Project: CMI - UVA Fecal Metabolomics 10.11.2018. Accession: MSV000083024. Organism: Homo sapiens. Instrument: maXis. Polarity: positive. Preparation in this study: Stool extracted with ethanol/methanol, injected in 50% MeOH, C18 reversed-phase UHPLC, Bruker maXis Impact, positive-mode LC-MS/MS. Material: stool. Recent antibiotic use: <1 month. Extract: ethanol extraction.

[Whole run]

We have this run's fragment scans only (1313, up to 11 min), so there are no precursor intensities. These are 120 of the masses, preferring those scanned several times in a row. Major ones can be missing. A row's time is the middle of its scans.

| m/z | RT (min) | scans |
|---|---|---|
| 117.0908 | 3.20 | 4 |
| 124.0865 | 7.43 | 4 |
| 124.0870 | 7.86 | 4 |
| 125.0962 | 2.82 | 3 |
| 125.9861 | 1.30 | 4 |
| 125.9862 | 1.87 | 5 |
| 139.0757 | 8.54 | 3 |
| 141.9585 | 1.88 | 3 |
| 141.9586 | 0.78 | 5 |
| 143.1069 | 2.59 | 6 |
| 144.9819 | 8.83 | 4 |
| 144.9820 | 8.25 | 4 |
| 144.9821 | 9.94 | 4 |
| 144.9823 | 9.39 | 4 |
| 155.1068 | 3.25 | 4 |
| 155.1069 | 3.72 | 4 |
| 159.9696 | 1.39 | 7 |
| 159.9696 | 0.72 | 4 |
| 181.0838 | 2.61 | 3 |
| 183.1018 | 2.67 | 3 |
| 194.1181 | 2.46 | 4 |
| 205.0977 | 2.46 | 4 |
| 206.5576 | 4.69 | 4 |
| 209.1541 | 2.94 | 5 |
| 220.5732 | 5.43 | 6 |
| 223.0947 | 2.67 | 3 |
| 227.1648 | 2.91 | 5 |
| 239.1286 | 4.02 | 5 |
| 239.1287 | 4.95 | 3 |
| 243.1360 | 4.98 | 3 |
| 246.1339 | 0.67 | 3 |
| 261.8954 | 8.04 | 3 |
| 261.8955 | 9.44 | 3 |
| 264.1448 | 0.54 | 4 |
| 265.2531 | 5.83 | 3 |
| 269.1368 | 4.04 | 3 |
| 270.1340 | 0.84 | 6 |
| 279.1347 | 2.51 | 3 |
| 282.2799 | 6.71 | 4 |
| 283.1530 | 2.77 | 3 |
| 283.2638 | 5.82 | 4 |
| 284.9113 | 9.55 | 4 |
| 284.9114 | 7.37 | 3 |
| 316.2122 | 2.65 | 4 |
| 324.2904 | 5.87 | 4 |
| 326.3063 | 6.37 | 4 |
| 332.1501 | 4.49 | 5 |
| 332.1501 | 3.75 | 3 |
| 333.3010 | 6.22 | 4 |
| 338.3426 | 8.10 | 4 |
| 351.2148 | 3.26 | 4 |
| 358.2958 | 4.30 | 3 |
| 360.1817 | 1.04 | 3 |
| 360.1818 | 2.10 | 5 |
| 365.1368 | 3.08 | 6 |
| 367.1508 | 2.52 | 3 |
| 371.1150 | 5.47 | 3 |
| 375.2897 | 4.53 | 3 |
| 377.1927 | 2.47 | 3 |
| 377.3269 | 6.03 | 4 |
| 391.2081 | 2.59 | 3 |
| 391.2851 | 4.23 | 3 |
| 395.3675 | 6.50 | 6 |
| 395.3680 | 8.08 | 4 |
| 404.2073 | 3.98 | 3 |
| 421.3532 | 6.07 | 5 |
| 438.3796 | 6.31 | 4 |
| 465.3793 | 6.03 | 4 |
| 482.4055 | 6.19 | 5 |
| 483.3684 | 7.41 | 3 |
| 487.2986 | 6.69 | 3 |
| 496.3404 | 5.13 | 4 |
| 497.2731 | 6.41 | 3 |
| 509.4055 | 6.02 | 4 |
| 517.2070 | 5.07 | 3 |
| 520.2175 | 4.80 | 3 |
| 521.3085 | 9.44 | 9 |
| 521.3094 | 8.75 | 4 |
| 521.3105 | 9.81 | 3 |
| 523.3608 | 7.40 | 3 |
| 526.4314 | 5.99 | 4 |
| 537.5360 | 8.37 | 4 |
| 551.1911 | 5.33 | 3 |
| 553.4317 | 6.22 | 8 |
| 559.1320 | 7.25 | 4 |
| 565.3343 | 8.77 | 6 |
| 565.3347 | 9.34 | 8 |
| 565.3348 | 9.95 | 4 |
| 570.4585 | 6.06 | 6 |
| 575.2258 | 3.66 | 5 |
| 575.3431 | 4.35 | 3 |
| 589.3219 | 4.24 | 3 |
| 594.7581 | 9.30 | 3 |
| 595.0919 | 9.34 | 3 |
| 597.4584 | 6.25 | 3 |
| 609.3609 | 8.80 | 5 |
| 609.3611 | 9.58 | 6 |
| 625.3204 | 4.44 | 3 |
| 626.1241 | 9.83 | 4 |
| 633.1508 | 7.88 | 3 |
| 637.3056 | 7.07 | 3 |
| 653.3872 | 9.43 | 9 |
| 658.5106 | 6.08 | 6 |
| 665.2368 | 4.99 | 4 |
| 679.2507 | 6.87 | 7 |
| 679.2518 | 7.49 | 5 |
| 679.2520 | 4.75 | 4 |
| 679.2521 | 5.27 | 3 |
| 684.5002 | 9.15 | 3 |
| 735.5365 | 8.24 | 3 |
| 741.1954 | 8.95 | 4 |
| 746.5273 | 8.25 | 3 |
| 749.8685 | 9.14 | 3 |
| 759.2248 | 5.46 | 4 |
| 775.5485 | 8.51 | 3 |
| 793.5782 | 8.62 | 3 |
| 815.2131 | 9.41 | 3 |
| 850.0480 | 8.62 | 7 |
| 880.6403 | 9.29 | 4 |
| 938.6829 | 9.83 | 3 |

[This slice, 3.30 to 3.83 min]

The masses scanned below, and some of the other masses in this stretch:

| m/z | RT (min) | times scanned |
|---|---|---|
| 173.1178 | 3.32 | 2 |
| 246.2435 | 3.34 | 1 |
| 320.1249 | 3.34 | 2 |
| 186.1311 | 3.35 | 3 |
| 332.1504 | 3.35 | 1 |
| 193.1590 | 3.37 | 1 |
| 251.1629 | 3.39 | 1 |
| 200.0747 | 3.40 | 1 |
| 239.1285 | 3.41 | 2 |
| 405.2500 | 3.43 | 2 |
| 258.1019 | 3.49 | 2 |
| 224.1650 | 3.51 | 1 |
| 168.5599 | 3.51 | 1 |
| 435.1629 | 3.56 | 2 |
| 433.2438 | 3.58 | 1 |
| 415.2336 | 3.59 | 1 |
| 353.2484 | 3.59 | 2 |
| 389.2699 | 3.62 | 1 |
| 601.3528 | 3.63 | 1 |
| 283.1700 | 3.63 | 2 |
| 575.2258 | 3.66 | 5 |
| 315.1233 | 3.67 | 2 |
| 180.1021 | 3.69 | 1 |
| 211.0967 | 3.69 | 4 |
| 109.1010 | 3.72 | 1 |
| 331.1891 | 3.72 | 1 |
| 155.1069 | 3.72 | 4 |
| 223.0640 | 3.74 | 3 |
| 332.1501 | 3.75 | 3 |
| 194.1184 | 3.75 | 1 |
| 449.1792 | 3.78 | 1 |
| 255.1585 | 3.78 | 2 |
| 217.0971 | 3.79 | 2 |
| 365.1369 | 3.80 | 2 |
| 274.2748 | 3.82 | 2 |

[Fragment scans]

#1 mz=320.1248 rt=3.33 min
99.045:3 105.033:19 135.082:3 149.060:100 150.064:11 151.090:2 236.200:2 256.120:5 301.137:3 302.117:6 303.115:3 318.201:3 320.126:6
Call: Likely formula C15H17N3O5 ([M+H]+, ion C15H18N3O5+).
Fragment ions: m/z 320.126 C15H18N3O5+ precursor; m/z 149.060 C9H9O2+; m/z 105.033 C7H5O+

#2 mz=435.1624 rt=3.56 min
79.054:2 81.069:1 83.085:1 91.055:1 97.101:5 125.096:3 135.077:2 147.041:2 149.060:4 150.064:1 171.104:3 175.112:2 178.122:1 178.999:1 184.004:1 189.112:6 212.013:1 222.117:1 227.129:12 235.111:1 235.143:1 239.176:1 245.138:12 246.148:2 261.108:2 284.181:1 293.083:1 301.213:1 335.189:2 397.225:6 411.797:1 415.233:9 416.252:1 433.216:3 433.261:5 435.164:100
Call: Likely formula C20H28O9 ([M+Na]+, ion C20H28NaO9+). This ion alone may not settle the call.
Fragment ions: m/z 435.164 C20H28NaO9+ precursor; m/z 261.108 C13H18NaO4+; m/z 245.138 C12H21O5+; m/z 227.129 C12H19O4+; m/z 189.112 C9H17O4+; m/z 175.112 C12H15O+; m/z 149.060 C9H9O2+; m/z 147.041 C7H8NaO2+; m/z 125.096 C8H13O+; m/z 97.101 C7H13+; m/z 91.055 C7H7+; m/z 83.085 C6H11+; m/z 81.069 C6H9+; m/z 79.054 C6H7+

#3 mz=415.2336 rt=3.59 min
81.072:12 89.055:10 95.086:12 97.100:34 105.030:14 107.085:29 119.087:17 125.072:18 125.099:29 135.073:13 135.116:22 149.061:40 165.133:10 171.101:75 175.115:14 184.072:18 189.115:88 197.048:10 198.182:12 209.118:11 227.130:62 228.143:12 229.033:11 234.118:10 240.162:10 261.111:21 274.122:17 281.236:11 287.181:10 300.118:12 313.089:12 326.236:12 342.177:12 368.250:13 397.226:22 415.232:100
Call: Composition C21H35O8+; not identified further. This scan alone may not settle the call.

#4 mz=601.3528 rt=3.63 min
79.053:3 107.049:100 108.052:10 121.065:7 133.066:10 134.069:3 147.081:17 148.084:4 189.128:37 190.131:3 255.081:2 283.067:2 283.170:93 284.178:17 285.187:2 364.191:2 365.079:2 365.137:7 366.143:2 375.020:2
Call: Tentative composition C38H49O6+.
Fragment ions: m/z 365.137 C22H21O5+; m/z 284.178 C19H24O2+•; m/z 283.170 C19H23O2+; m/z 189.128 C13H17O+; m/z 147.081 C10H11O+; m/z 133.066 C9H9O+; m/z 121.065 C8H9O+; m/z 107.049 C7H7O+

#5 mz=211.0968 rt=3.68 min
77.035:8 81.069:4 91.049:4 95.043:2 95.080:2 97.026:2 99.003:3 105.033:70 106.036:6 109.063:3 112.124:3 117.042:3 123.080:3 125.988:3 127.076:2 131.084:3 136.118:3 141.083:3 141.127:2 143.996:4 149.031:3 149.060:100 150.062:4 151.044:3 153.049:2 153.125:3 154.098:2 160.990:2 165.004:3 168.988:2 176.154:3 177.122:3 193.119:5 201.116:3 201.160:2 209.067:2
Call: [M+H]+ of C11H14O4; best candidate, uncertain: 2-(2-Hydroxyethoxy)ethyl benzoate, O=C(OCCOCCO)c1ccccc1. Likely class: Benzene and substituted derivatives. This scan alone may not settle the call.
Fragment ions: m/z 149.060 C9H9O2+ (C2H6O2 lost); m/z 105.033 C7H5O+
Ranked candidates for C11H14O4 [M+H]+: 2-(2-Hydroxyethoxy)ethyl benzoate, O=C(OCCOCCO)c1ccccc1: 66%; other: 34%

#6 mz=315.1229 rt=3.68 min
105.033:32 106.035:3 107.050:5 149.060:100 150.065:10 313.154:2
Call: [M+H]+ of C18H18O5; a weak lead is Diethylene glycol dibenzoate, O=C(OCCOCCOC(=O)c1ccccc1)c1ccccc1 or something close to it. This scan alone may not settle the call.
Fragment ions: m/z 149.060 C9H9O2+; m/z 105.033 C7H5O+
Ranked candidates for C18H18O5 [M+H]+: Diethylene glycol dibenzoate, O=C(OCCOCCOC(=O)c1ccccc1)c1ccccc1: 44%; other: 56%

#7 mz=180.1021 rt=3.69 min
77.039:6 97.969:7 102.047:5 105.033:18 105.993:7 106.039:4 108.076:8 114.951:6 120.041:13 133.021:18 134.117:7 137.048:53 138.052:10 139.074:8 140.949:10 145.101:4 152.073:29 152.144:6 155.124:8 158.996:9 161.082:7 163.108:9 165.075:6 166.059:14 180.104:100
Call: By mass alone: 77.039 C6H5+.

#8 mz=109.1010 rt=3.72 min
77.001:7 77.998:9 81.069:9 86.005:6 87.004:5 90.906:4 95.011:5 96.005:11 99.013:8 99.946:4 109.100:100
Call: Composition C8H13+; not identified further. This scan alone may not settle the call.

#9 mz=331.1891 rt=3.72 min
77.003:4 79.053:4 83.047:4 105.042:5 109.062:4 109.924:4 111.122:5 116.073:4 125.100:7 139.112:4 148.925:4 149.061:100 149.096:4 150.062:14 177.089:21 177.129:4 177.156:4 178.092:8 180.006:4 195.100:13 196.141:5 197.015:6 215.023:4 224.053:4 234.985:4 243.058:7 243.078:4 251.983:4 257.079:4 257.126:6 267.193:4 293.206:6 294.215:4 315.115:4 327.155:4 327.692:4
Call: Tentative composition C18H28NaO4+. Some main peaks are unassigned, so the spectrum may be mixed.

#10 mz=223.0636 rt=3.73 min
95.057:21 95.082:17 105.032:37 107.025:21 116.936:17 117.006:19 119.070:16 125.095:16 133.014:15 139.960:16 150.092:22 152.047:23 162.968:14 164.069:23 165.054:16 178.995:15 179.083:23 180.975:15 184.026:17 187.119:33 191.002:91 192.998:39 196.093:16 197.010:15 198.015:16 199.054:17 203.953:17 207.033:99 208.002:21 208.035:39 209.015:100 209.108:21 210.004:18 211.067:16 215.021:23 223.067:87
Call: By mass alone: 119.070 C5H11O3+.

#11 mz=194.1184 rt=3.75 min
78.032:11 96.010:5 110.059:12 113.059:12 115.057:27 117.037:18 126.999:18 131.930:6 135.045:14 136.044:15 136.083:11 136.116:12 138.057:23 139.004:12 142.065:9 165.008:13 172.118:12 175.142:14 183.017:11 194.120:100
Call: Precursor loses C3H9N to 135.045.

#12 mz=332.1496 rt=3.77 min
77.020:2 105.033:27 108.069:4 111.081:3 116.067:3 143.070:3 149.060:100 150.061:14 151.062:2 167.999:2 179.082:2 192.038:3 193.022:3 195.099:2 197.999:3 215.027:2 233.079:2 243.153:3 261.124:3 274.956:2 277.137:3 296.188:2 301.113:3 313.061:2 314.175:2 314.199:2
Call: [M+NH4]+ of C18H18O5: Diethylene glycol dibenzoate, O=C(OCCOCCOC(=O)c1ccccc1)c1ccccc1. Likely class: Benzene and substituted derivatives. This scan alone may not settle the call.
Fragment ions: m/z 149.060 C9H9O2+ (*CCOC(=O)c1ccccc1); m/z 105.033 C7H5O+ benzoyl
Ranked candidates for C18H18O5 [M+NH4]+: Diethylene glycol dibenzoate, O=C(OCCOCCOC(=O)c1ccccc1)c1ccccc1: 91%; other: 9%

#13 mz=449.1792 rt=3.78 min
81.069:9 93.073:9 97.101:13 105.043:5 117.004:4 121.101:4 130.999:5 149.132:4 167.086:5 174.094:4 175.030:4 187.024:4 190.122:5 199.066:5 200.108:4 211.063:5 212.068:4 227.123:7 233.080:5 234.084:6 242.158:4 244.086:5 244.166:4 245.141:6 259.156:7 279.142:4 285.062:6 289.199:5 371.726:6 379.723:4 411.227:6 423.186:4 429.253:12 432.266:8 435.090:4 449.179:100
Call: Tentative composition C21H30NaO9+. This scan alone may not settle the call.

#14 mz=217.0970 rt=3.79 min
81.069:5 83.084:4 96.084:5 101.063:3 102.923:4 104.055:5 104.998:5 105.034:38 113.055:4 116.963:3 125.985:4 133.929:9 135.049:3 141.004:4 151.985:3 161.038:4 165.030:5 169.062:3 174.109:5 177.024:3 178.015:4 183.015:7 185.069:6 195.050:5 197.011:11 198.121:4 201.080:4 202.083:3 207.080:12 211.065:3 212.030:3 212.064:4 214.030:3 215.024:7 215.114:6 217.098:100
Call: Tentative composition C12H13N2O2+.

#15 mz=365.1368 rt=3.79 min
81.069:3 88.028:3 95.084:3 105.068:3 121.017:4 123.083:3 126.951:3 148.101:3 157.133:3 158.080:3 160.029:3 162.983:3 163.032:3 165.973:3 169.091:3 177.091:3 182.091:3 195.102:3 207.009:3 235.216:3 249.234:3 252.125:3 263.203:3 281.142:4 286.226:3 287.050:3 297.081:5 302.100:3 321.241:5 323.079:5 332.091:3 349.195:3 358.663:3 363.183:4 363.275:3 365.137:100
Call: Tentative composition C20H22NaO5+. This scan alone may not settle the call.

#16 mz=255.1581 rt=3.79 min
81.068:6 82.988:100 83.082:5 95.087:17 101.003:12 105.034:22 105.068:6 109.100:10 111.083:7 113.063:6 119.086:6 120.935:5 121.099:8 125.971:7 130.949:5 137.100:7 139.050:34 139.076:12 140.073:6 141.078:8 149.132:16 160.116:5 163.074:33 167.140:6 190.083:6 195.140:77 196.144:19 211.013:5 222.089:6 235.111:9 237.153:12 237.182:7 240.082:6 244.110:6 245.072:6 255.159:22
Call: Tentative composition C14H23O4+. This scan alone may not settle the call. Some main peaks are unassigned, so the spectrum may be mixed.

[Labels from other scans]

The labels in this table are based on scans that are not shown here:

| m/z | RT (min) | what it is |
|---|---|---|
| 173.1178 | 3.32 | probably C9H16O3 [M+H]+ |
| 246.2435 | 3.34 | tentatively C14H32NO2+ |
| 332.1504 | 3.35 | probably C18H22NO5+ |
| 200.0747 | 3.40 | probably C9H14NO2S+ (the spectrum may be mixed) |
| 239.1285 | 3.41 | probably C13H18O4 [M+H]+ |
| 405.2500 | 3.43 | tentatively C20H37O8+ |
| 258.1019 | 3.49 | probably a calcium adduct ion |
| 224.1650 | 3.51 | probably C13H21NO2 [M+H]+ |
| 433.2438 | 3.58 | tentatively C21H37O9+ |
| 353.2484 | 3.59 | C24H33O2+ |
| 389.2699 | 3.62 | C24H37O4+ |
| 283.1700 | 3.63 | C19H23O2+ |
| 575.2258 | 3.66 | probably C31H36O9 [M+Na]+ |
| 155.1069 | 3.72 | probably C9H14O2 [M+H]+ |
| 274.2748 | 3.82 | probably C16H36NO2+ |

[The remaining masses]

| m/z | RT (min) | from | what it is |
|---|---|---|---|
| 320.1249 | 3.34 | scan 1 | probably C15H17N3O5 [M+H]+ |
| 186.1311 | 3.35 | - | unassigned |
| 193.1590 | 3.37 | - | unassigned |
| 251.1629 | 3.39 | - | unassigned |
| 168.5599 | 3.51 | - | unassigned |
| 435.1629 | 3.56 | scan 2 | probably C20H28O9 [M+Na]+ |
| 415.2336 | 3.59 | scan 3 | probably C21H35O8+ |
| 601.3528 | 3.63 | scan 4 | tentatively C38H49O6+ |
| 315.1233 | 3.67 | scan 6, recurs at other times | tentatively Diethylene glycol dibenzoate or an isomer, C18H18O5 [M+H]+, usually a lab contaminant (perhaps background, or a peak's tail) |
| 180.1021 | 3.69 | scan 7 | unassigned |
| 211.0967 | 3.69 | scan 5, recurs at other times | tentatively 2-(2-Hydroxyethoxy)ethyl benzoate, C11H14O4 [M+H]+, usually a lab contaminant (perhaps background, or a peak's tail) |
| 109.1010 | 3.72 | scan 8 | probably C8H13+ |
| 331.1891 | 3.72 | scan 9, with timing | probably [2M+Na]+ of the molecule that gives 155.1069 (C9H14O2) |
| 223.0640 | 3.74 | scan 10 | unassigned |
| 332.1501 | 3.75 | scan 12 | likely Diethylene glycol dibenzoate, C18H18O5 [M+NH4]+, usually a lab contaminant |
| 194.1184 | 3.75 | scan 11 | unassigned |
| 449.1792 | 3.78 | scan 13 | tentatively C21H30NaO9+ |
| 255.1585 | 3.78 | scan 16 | tentatively C14H23O4+ (the spectrum may be mixed) |
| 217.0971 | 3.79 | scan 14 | tentatively C12H13N2O2+ |
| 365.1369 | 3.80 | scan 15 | tentatively C20H22NaO5+ |

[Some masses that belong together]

- At 3.72 min, 2 masses probably come from one molecule, C9H14O2: 155.1069 [M+H]+ and 331.1891 [2M+Na]+.